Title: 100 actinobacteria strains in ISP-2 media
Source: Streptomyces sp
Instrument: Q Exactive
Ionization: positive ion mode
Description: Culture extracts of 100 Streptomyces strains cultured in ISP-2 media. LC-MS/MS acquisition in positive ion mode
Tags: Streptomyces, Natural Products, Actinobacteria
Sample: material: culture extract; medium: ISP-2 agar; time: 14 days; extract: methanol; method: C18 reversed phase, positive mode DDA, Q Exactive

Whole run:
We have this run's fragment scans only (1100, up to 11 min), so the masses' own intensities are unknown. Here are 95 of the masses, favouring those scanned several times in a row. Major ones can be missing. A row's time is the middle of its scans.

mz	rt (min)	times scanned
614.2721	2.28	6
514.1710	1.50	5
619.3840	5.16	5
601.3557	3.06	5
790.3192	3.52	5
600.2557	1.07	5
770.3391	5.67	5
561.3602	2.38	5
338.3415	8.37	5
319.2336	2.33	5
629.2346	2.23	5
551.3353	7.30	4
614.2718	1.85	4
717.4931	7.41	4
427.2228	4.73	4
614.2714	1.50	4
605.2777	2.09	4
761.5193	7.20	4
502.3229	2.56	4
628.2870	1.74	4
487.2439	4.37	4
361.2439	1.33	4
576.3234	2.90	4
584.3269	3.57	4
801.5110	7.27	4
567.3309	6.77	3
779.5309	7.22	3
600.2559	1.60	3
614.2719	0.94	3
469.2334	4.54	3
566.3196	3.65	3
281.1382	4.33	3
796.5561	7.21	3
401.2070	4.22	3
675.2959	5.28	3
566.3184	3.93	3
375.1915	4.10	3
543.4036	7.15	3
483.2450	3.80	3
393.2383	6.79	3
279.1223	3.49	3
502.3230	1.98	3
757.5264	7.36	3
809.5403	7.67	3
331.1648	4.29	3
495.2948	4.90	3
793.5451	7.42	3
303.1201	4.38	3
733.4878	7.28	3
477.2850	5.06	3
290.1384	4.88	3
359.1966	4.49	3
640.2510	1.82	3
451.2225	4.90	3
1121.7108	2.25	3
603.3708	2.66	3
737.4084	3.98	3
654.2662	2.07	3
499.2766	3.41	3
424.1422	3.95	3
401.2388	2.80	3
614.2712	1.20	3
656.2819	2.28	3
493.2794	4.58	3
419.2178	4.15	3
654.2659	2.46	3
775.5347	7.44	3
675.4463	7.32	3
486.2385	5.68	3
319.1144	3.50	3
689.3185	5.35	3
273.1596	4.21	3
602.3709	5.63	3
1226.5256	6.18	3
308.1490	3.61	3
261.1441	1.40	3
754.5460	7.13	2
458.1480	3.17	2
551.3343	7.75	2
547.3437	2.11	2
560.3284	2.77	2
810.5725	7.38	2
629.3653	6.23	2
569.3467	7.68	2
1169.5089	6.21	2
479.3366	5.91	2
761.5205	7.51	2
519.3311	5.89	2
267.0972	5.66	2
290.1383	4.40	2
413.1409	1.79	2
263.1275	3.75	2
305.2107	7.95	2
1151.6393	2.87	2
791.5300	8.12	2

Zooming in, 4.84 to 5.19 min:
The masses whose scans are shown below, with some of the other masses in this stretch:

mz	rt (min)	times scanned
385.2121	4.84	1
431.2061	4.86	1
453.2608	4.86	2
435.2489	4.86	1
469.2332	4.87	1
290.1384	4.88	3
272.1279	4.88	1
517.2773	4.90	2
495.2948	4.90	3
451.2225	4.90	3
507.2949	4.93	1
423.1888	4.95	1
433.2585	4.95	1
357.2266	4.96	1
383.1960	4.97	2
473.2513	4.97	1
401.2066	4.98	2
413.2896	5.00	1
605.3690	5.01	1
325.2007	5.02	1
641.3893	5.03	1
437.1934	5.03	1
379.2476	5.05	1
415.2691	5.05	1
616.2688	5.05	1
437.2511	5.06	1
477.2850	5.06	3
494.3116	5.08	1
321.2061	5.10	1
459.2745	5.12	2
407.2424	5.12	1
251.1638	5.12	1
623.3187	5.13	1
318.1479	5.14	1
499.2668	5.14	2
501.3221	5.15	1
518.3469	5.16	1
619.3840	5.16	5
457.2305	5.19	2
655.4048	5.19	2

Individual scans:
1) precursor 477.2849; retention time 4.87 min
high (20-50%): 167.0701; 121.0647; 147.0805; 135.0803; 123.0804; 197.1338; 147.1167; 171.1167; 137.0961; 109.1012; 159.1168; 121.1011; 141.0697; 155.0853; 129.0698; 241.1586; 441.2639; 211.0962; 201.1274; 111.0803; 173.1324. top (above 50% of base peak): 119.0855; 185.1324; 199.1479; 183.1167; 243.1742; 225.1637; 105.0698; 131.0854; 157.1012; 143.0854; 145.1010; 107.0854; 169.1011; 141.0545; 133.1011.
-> Composition C27H41O7+; not identified further.
Peaks:
- 105.0698 C8H9+
- 107.0854 C8H11+
- 109.1012 C8H13+
- 111.0803 C7H11O+
- 119.0855 C9H11+
- 121.0647 C8H9O+
- 121.1011 C9H13+
- 129.0698 C10H9+
- 131.0854 C10H11+
- 133.1011 C10H13+
- 135.0803 C9H11O+
- 137.0961 C9H13O+
- 141.0545 C7H9O3+
- 141.0697 C11H9+
- 143.0854 C11H11+
- 145.1010 C11H13+
- 147.0805 C10H11O+
- 147.1167 C11H15+
- 155.0853 C12H11+
- 157.1012 C12H13+
- 159.1168 C12H15+
- 167.0701 C9H11O3+
- 169.1011 C13H13+
- 171.1167 C13H15+
- 173.1324 C13H17+
- 183.1167 C14H15+
- 185.1324 C14H17+
- 199.1479 C15H19+
- 201.1274 C14H17O+
- 211.0962 C11H15O4+
- 225.1637 C17H21+
- 241.1586 C17H21O+
- 243.1742 C17H23O+
- 441.2639 C27H37O5+

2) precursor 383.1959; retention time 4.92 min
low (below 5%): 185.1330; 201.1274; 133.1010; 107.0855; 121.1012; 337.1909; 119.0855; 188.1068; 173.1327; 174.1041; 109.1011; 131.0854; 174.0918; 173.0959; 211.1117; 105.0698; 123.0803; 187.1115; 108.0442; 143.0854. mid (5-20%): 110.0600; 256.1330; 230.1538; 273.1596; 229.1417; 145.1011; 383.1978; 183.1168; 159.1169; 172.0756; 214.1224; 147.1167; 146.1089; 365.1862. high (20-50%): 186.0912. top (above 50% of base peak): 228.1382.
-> Ion C22H27N2O4+, likely [M+H]+ of C22H26N2O4; structure open.
Peaks:
- 110.0600 C6H8NO+
- 145.1011 C11H13+
- 147.1167 C11H15+
- 159.1169 C12H15+
- 172.0756 C11H10NO+
- 183.1168 C14H15+
- 185.1330 C14H17+
- 186.0912 C12H12NO+
- 214.1224 C14H16NO+
- 228.1382 C15H18NO+
- 230.1538 C15H20NO+
- 256.1330 C16H18NO2+
- 273.1596 C16H21N2O2+
- 365.1862 C22H25N2O3+
- 383.1978 C22H27N2O4+ precursor

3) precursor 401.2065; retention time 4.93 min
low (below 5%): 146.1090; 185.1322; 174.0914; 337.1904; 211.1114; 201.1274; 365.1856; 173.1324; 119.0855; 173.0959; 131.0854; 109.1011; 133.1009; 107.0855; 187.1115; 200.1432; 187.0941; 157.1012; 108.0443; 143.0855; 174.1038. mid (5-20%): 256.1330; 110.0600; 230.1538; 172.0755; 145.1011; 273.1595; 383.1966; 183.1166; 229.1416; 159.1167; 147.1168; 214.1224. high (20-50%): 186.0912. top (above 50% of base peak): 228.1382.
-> Ion C22H29N2O5+, likely [M+H]+ of C22H28N2O5; structure open.
Peaks:
- 110.0600 C6H8NO+
- 145.1011 C11H13+
- 147.1168 C11H15+
- 159.1167 C12H15+
- 172.0755 C11H10NO+
- 174.0914 C11H12NO+
- 183.1166 C14H15+
- 185.1322 C14H17+
- 186.0912 C12H12NO+
- 214.1224 C14H16NO+
- 228.1382 C15H18NO+
- 230.1538 C15H20NO+
- 256.1330 C16H18NO2+
- 273.1595 C16H21N2O2+
- 383.1966 C22H27N2O4+

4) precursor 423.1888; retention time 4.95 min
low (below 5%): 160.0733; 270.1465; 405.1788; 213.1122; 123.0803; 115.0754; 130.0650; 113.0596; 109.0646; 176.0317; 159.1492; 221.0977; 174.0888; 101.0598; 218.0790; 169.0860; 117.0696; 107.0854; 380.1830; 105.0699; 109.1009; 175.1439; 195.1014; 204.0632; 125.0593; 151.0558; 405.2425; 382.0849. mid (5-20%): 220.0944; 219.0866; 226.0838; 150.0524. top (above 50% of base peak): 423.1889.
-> Elutes with scan 3, and together they fit one molecule, C22H28N2O5, as [M+H]+ there and [M+Na]+ here. That would make the ion C22H28N2NaO5+.
Peaks:
- 101.0598 C5H9O2+
- 105.0699 C8H9+
- 107.0854 C8H11+
- 109.0646 C7H9O+
- 113.0596 C6H9O2+
- 115.0754 C6H11O2+
- 117.0696 C9H9+
- 130.0650 C9H8N+
- 150.0524 C6H9NNaO2+
- 159.1492 C8H19N2O+
- 160.0733 C8H11NNaO+
- 169.0860 C9H13O3+
- 174.0888 C9H13NNaO+
- 176.0317 C7H7NNaO3+
- 213.1122 C11H17O4+
- 218.0790 C10H13NNaO3+
- 219.0866 C10H14NNaO3+•
- 220.0944 C10H15NNaO3+
- 226.0838 C12H13NNaO2+
- 270.1465 C15H21NNaO2+
- 380.1830 C21H27NNaO4+
- 405.1788 C22H26N2NaO4+
- 423.1889 C22H28N2NaO5+ precursor
Candidates for C22H28N2O5 [M+Na]+, with the chance of each:
- Reserpic acid, COc1ccc2c3c([nH]c2c1)C1CC2C(CC(O)C(OC)C2C(=O)O)CN1CC3 (0.15)
- none of these (0.85)

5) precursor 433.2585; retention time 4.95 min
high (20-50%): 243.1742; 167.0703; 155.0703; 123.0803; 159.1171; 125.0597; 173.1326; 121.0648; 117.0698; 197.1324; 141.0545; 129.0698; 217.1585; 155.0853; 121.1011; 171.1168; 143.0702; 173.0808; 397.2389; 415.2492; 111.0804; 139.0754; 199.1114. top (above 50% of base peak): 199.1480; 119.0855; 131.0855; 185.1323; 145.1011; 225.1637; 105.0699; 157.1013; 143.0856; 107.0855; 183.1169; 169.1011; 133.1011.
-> Composition C25H37O6+; not identified further.
Peaks:
- 105.0699 C8H9+
- 107.0855 C8H11+
- 111.0804 C7H11O+
- 117.0698 C9H9+
- 119.0855 C9H11+
- 121.0648 C8H9O+
- 121.1011 C9H13+
- 125.0597 C7H9O2+
- 129.0698 C10H9+
- 131.0855 C10H11+
- 133.1011 C10H13+
- 139.0754 C8H11O2+
- 141.0545 C7H9O3+
- 143.0702 C7H11O3+
- 143.0856 C11H11+
- 145.1011 C11H13+
- 155.0703 C8H11O3+
- 155.0853 C12H11+
- 157.1013 C12H13+
- 159.1171 C12H15+
- 167.0703 C9H11O3+
- 169.1011 C13H13+
- 171.1168 C13H15+
- 173.0808 C8H13O4+
- 173.1326 C13H17+
- 183.1169 C14H15+
- 185.1323 C14H17+
- 197.1324 C15H17+
- 199.1114 C14H15O+
- 199.1480 C15H19+
- 217.1585 C15H21O+
- 225.1637 C17H21+
- 243.1742 C17H23O+
- 415.2492 C25H35O5+

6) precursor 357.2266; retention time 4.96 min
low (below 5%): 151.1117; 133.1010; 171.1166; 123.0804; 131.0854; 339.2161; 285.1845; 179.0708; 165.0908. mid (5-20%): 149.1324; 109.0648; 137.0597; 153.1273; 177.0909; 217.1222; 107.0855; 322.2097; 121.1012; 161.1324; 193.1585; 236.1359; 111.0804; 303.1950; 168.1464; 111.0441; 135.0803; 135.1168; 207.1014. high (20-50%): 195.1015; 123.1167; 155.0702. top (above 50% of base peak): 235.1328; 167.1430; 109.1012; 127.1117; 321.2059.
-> Tentative composition C19H33O6+.
Peaks:
- 107.0855 C8H11+
- 109.0648 C7H9O+
- 109.1012 C8H13+
- 111.0441 C6H7O2+
- 111.0804 C7H11O+
- 121.1012 C9H13+
- 123.1167 C9H15+
- 127.1117 C8H15O+
- 131.0854 C10H11+
- 133.1010 C10H13+
- 135.0803 C9H11O+
- 135.1168 C10H15+
- 137.0597 C8H9O2+
- 149.1324 C11H17+
- 151.1117 C10H15O+
- 153.1273 C10H17O+
- 155.0702 C8H11O3+
- 161.1324 C12H17+
- 167.1430 C11H19O+
- 171.1166 C13H15+
- 177.0909 C11H13O2+
- 193.1585 C13H21O+
- 195.1015 C11H15O3+
- 303.1950 C19H27O3+
- 321.2059 C19H29O4+
- 339.2161 C19H31O5+

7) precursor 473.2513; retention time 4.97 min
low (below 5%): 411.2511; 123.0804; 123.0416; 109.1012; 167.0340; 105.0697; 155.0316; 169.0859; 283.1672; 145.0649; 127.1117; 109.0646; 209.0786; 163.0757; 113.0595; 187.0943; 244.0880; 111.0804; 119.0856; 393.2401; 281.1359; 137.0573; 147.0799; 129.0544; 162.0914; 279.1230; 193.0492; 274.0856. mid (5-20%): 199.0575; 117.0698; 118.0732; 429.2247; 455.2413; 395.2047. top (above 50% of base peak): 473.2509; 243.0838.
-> Candidate ion formulas, none certain: C25H38NaO7+, score 0.17. Mass differences fit H2O to 455.2413, C6H6 to 395.2047. Small ions: 117.0698 C9H9+, 109.1012 C8H13+, 105.0697 C8H9+.

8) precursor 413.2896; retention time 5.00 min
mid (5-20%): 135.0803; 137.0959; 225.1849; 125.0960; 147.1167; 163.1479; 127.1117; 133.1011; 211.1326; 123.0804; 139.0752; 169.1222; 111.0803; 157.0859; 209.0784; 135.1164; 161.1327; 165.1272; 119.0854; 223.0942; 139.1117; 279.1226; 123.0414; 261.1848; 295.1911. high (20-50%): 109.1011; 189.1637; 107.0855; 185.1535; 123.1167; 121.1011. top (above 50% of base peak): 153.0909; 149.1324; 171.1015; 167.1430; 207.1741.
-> Tentative composition C23H41O6+.
Peaks:
- 107.0855 C8H11+
- 109.1011 C8H13+
- 111.0803 C7H11O+
- 119.0854 C9H11+
- 121.1011 C9H13+
- 123.1167 C9H15+
- 125.0960 C8H13O+
- 127.1117 C8H15O+
- 133.1011 C10H13+
- 135.0803 C9H11O+
- 135.1164 C10H15+
- 137.0959 C9H13O+
- 139.0752 C8H11O2+
- 139.1117 C9H15O+
- 147.1167 C11H15+
- 149.1324 C11H17+
- 153.0909 C9H13O2+
- 157.0859 C8H13O3+
- 161.1327 C12H17+
- 163.1479 C12H19+
- 165.1272 C11H17O+
- 167.1430 C11H19O+
- 169.1222 C10H17O2+
- 171.1015 C9H15O3+
- 185.1535 C11H21O2+
- 189.1637 C14H21+
- 207.1741 C14H23O+
- 211.1326 C12H19O3+
- 225.1849 C14H25O2+
- 295.1911 C17H27O4+

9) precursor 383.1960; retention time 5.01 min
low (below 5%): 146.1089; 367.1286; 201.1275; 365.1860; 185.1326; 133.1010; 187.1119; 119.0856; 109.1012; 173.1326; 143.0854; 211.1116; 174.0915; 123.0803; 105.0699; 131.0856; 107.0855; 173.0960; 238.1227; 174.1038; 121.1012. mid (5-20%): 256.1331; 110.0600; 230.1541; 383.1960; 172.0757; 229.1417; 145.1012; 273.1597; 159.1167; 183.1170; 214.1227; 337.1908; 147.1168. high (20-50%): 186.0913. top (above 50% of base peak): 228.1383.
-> Appears at about the same time as scan 3, and the two masses fit one molecule, C22H28N2O5, as [M+H]+ there and [M+H-H2O]+ here. So this ion is probably C22H27N2O4+.
Peaks:
- 110.0600 C6H8NO+
- 145.1012 C11H13+
- 147.1168 C11H15+
- 159.1167 C12H15+
- 172.0757 C11H10NO+
- 183.1170 C14H15+
- 185.1326 C14H17+
- 186.0913 C12H12NO+
- 201.1275 C14H17O+
- 214.1227 C14H16NO+
- 228.1383 C15H18NO+
- 230.1541 C15H20NO+
- 256.1331 C16H18NO2+
- 273.1597 C16H21N2O2+
- 337.1908 C21H25N2O2+
- 365.1860 C22H25N2O3+
- 383.1960 C22H27N2O4+ precursor

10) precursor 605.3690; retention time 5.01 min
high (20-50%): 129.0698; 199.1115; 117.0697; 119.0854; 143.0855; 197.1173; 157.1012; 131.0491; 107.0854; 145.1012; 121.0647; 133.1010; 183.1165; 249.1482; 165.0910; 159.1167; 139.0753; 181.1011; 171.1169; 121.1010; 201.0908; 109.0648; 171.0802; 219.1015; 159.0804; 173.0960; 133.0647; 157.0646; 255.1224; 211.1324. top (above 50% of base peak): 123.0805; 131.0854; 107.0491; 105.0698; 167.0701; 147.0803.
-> Candidate ion formulas, none certain: C34H53O9+, score 0.43. Small ions: 171.1169 C13H15+, 159.1167 C12H15+, 157.1012 C12H13+, 145.1012 C11H13+, 143.0855 C11H11+, 133.1010 C10H13+, 131.0854 C10H11+, 129.0698 C10H9+, 121.1010 C9H13+, 121.0647 C8H9O+, 119.0854 C9H11+, 117.0697 C9H9+, 109.0648 C7H9O+, 107.0854 C8H11+, 107.0491 C7H7O+, 105.0698 C8H9+.

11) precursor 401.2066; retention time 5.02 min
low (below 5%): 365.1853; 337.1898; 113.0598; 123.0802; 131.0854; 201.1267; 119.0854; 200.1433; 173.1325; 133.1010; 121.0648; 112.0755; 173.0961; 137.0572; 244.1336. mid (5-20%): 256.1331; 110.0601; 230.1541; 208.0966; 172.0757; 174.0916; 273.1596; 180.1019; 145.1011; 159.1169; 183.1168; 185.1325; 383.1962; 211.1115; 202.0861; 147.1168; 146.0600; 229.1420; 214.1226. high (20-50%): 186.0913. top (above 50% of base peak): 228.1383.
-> Ion C22H29N2O5+, likely [M+H]+ of C22H28N2O5; structure open.
Peaks:
- 110.0601 C6H8NO+
- 113.0598 C6H9O2+
- 145.1011 C11H13+
- 146.0600 C9H8NO+
- 147.1168 C11H15+
- 159.1169 C12H15+
- 172.0757 C11H10NO+
- 174.0916 C11H12NO+
- 180.1019 C10H14NO2+
- 183.1168 C14H15+
- 185.1325 C14H17+
- 186.0913 C12H12NO+
- 202.0861 C12H12NO2+
- 208.0966 C11H14NO3+
- 211.1115 C15H15O+
- 214.1226 C14H16NO+
- 228.1383 C15H18NO+
- 230.1541 C15H20NO+
- 256.1331 C16H18NO2+
- 273.1596 C16H21N2O2+
- 337.1898 C21H25N2O2+
- 365.1853 C22H25N2O3+
- 383.1962 C22H27N2O4+

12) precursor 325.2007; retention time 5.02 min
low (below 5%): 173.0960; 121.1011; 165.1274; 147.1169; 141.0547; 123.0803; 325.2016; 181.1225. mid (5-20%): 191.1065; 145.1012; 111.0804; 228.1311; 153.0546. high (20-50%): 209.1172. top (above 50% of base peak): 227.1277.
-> Tentative composition C18H29O5+.
Peaks:
- 111.0804 C7H11O+
- 145.1012 C11H13+
- 153.0546 C8H9O3+
- 173.0960 C12H13O+
- 191.1065 C12H15O2+
- 209.1172 C12H17O3+
- 227.1277 C12H19O4+
- 325.2016 C18H29O5+ precursor

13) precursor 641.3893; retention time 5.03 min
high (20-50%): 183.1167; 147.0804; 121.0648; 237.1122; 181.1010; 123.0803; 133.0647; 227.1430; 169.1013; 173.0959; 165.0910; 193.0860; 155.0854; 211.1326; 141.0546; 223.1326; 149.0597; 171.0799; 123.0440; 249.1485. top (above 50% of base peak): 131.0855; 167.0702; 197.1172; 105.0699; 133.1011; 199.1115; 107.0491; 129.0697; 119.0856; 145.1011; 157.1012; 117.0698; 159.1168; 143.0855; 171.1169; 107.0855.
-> Candidate ion formulas, none certain: C34H57O11+, score 0.75. If right, neutral C34H56O11, [M+H]+. Under C34H57O11+: fragments: 249.1485 C15H21O3+, 237.1122 C13H17O4+, 227.1430 C16H19O+, 223.1326 C13H19O3+, 211.1326 C12H19O3+, 199.1115 C14H15O+, 197.1172 C11H17O3+, 193.0860 C11H13O3+, 183.1167 C14H15+, 181.1010 C14H13+, 173.0959 C12H13O+, 171.1169 C13H15+, 171.0799 C12H11O+, 169.1013 C13H13+, 167.0702 C9H11O3+, 165.0910 C10H13O2+, 159.1168 C12H15+, 157.1012 C12H13+, 155.0854 C12H11+, 149.0597 C9H9O2+, 147.0804 C10H11O+, 145.1011 C11H13+, 143.0855 C11H11+, 141.0546 C7H9O3+, 133.1011 C10H13+, 133.0647 C9H9O+, 131.0855 C10H11+, 129.0697 C10H9+, 123.0440 C7H7O2+, 121.0648 C8H9O+, 119.0856 C9H11+, 117.0698 C9H9+, 107.0855 C8H11+, 107.0491 C7H7O+, 105.0699 C8H9+.

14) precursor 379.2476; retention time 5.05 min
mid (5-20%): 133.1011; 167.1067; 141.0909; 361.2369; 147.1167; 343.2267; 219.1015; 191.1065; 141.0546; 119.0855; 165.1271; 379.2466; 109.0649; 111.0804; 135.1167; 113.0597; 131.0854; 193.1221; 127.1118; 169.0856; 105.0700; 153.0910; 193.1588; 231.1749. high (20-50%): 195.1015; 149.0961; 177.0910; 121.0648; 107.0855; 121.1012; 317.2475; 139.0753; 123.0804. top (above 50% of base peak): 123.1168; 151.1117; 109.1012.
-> Composition C22H35O5+; not identified further.
Peaks:
- 105.0700 C8H9+
- 107.0855 C8H11+
- 109.0649 C7H9O+
- 109.1012 C8H13+
- 111.0804 C7H11O+
- 113.0597 C6H9O2+
- 119.0855 C9H11+
- 121.0648 C8H9O+
- 121.1012 C9H13+
- 123.1168 C9H15+
- 127.1118 C8H15O+
- 131.0854 C10H11+
- 133.1011 C10H13+
- 135.1167 C10H15+
- 139.0753 C8H11O2+
- 141.0546 C7H9O3+
- 141.0909 C8H13O2+
- 147.1167 C11H15+
- 149.0961 C10H13O+
- 151.1117 C10H15O+
- 153.0910 C9H13O2+
- 165.1271 C11H17O+
- 167.1067 C10H15O2+
- 169.0856 C9H13O3+
- 177.0910 C11H13O2+
- 191.1065 C12H15O2+
- 193.1221 C12H17O2+
- 193.1588 C13H21O+
- 195.1015 C11H15O3+
- 219.1015 C13H15O3+
- 231.1749 C16H23O+
- 317.2475 C21H33O2+
- 343.2267 C22H31O3+
- 361.2369 C22H33O4+
- 379.2466 C22H35O5+ precursor

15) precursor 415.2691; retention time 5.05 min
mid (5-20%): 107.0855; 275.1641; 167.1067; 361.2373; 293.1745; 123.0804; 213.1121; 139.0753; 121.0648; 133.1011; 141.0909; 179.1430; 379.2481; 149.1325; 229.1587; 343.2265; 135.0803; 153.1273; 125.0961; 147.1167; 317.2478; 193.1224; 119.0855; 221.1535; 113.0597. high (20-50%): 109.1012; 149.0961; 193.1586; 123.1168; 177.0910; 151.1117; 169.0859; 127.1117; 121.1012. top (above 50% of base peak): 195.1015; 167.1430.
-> Candidate ion formulas, none certain: C22H39O7+, score 0.78. If right, neutral C22H38O7, [M+H]+. Under C22H39O7+: fragments: 379.2481 C22H35O5+, 361.2373 C22H33O4+, 343.2265 C22H31O3+, 317.2478 C21H33O2+, 221.1535 C14H21O2+, 213.1121 C11H17O4+, 195.1015 C11H15O3+, 193.1586 C13H21O+, 193.1224 C12H17O2+, 179.1430 C12H19O+, 177.0910 C11H13O2+, 169.0859 C9H13O3+, 167.1430 C11H19O+, 167.1067 C10H15O2+, 153.1273 C10H17O+, 151.1117 C10H15O+, 149.1325 C11H17+, 149.0961 C10H13O+, 147.1167 C11H15+, 141.0909 C8H13O2+, 139.0753 C8H11O2+, 135.0803 C9H11O+, 133.1011 C10H13+, 127.1117 C8H15O+, 125.0961 C8H13O+, 123.1168 C9H15+, 121.1012 C9H13+, 121.0648 C8H9O+, 119.0855 C9H11+, 113.0597 C6H9O2+, 109.1012 C8H13+, 107.0855 C8H11+. Mass differences fit 2 H2O to 379.2481, 3 H2O to 361.2373.

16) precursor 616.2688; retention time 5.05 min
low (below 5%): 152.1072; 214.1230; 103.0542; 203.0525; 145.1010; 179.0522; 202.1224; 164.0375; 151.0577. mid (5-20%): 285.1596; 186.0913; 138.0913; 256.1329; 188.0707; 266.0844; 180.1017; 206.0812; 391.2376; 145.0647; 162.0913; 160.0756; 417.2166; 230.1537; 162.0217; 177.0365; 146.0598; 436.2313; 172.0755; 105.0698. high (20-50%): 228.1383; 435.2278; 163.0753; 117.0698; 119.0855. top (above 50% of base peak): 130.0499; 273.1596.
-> Tentative composition C31H42N3O8S+.
Peaks:
- 103.0542 C8H7+
- 105.0698 C8H9+
- 117.0698 C9H9+
- 119.0855 C9H11+
- 130.0499 C5H8NO3+
- 138.0913 C8H12NO+
- 145.0647 C10H9O+
- 145.1010 C11H13+
- 146.0598 C9H8NO+
- 152.1072 C9H14NO+
- 160.0756 C10H10NO+
- 162.0217 C5H8NO3S+
- 162.0913 C10H12NO+
- 163.0753 C10H11O2+
- 172.0755 C11H10NO+
- 177.0365 C10H9OS+
- 179.0522 C10H11OS+
- 180.1017 C10H14NO2+
- 186.0913 C12H12NO+
- 188.0707 C11H10NO2+
- 203.0525 C12H11OS+
- 206.0812 C11H12NO3+
- 214.1230 C14H16NO+
- 228.1383 C15H18NO+
- 230.1537 C15H20NO+
- 266.0844 C13H16NO3S+
- 273.1596 C16H21N2O2+
- 285.1596 C17H21N2O2+
- 391.2376 C25H31N2O2+
- 417.2166 C26H29N2O3+
- 435.2278 C26H31N2O4+

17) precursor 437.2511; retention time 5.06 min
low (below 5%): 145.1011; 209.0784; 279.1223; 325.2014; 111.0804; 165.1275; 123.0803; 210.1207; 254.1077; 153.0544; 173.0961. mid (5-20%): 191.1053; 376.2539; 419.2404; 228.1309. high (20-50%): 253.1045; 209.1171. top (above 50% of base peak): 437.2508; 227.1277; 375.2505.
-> Small ions: 145.1011 C11H13+.

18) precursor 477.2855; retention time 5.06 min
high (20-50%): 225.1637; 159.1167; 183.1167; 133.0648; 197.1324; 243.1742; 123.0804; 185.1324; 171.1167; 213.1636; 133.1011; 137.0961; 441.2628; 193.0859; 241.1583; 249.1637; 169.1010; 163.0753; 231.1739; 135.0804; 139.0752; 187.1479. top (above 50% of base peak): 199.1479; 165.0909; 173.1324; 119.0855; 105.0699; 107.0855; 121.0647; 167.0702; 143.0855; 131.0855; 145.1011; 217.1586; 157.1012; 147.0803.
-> Composition C27H41O7+; not identified further.
Peaks:
- 105.0699 C8H9+
- 107.0855 C8H11+
- 119.0855 C9H11+
- 121.0647 C8H9O+
- 131.0855 C10H11+
- 133.0648 C9H9O+
- 133.1011 C10H13+
- 135.0804 C9H11O+
- 137.0961 C9H13O+
- 139.0752 C8H11O2+
- 143.0855 C11H11+
- 145.1011 C11H13+
- 147.0803 C10H11O+
- 157.1012 C12H13+
- 159.1167 C12H15+
- 163.0753 C10H11O2+
- 165.0909 C10H13O2+
- 167.0702 C9H11O3+
- 169.1010 C13H13+
- 171.1167 C13H15+
- 173.1324 C13H17+
- 183.1167 C14H15+
- 185.1324 C14H17+
- 187.1479 C14H19+
- 193.0859 C11H13O3+
- 197.1324 C15H17+
- 199.1479 C15H19+
- 213.1636 C16H21+
- 217.1586 C15H21O+
- 225.1637 C17H21+
- 231.1739 C16H23O+
- 241.1583 C17H21O+
- 243.1742 C17H23O+
- 249.1637 C19H21+
- 441.2628 C27H37O5+

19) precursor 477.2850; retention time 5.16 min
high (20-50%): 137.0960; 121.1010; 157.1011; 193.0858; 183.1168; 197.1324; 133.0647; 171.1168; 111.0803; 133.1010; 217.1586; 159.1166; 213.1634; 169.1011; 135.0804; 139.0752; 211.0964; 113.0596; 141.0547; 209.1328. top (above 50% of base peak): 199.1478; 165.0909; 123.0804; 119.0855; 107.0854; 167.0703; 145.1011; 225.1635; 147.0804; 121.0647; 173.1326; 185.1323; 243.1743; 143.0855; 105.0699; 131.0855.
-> Candidate ion formulas, none certain: C27H41O7+, score 0.78. If right, neutral C27H40O7, [M+H]+. Under C27H41O7+: assigned product ions: 243.1743 C17H23O+, 225.1635 C17H21+, 217.1586 C15H21O+, 213.1634 C16H21+, 211.0964 C11H15O4+, 209.1328 C16H17+, 199.1478 C15H19+, 197.1324 C15H17+, 193.0858 C11H13O3+, 185.1323 C14H17+, 183.1168 C14H15+, 173.1326 C13H17+, 171.1168 C13H15+, 169.1011 C13H13+, 167.0703 C9H11O3+, 165.0909 C10H13O2+, 159.1166 C12H15+, 157.1011 C12H13+, 147.0804 C10H11O+, 145.1011 C11H13+, 143.0855 C11H11+, 141.0547 C7H9O3+, 139.0752 C8H11O2+, 137.0960 C9H13O+, 135.0804 C9H11O+, 133.1010 C10H13+, 133.0647 C9H9O+, 131.0855 C10H11+, 121.1010 C9H13+, 121.0647 C8H9O+, 119.0855 C9H11+, 113.0596 C6H9O2+, 111.0803 C7H11O+, 107.0854 C8H11+, 105.0699 C8H9+.

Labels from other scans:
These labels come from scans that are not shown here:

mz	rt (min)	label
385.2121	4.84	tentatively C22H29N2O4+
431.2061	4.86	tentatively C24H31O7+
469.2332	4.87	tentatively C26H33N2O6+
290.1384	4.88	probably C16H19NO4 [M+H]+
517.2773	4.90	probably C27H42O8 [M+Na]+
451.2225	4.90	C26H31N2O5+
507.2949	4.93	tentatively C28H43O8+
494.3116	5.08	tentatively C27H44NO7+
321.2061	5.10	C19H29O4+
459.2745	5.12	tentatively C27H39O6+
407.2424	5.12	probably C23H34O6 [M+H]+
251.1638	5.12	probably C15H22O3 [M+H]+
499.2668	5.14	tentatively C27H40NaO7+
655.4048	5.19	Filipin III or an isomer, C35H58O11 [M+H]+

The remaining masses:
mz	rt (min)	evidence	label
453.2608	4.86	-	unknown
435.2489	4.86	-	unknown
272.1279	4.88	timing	probably [M+H-H2O]+ of the molecule that gives 290.1384 (C16H19NO4)
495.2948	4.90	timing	probably [M+H]+ of the molecule that gives 517.2773 (C27H42O8)
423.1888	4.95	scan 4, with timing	probably [M+Na]+ of the molecule that gives 401.2066 (C22H28N2O5)
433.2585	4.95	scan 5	C25H37O6+
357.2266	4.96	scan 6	tentatively C19H33O6+
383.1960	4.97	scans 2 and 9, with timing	probably [M+H-H2O]+ of the molecule that gives 401.2066 (C22H28N2O5)
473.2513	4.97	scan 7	unknown
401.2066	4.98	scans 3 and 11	probably C22H28N2O5 [M+H]+
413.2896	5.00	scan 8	tentatively C23H41O6+
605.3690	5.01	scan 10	unknown
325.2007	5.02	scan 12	tentatively C18H29O5+
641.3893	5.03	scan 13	unknown
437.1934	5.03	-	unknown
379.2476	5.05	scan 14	C22H35O5+
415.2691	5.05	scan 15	unknown
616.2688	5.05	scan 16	tentatively C31H42N3O8S+
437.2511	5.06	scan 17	unknown
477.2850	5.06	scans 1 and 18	C27H41O7+
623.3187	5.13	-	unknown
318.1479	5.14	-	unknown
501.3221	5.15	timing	probably [2M+H]+ of the molecule that gives 251.1638 (C15H22O3)
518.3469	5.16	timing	probably [2M+NH4]+ of the molecule that gives 251.1638 (C15H22O3)
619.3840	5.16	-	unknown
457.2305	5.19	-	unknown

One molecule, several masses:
- At 4.88 min, 2 masses probably come from one molecule, C16H19NO4: 290.1384 [M+H]+ and 272.1279 [M+H-H2O]+.
- At 4.90 min, 2 masses probably come from one molecule, C27H42O8: 517.2773 [M+Na]+ and 495.2948 [M+H]+.
- At 4.98 min, 3 masses probably come from one molecule, C22H28N2O5: 401.2066 [M+H]+, 423.1888 [M+Na]+ and 383.1960 [M+H-H2O]+.
- At 5.12 min, 3 masses probably come from one molecule, C15H22O3: 251.1638 [M+H]+, 501.3221 [2M+H]+ and 518.3469 [2M+NH4]+.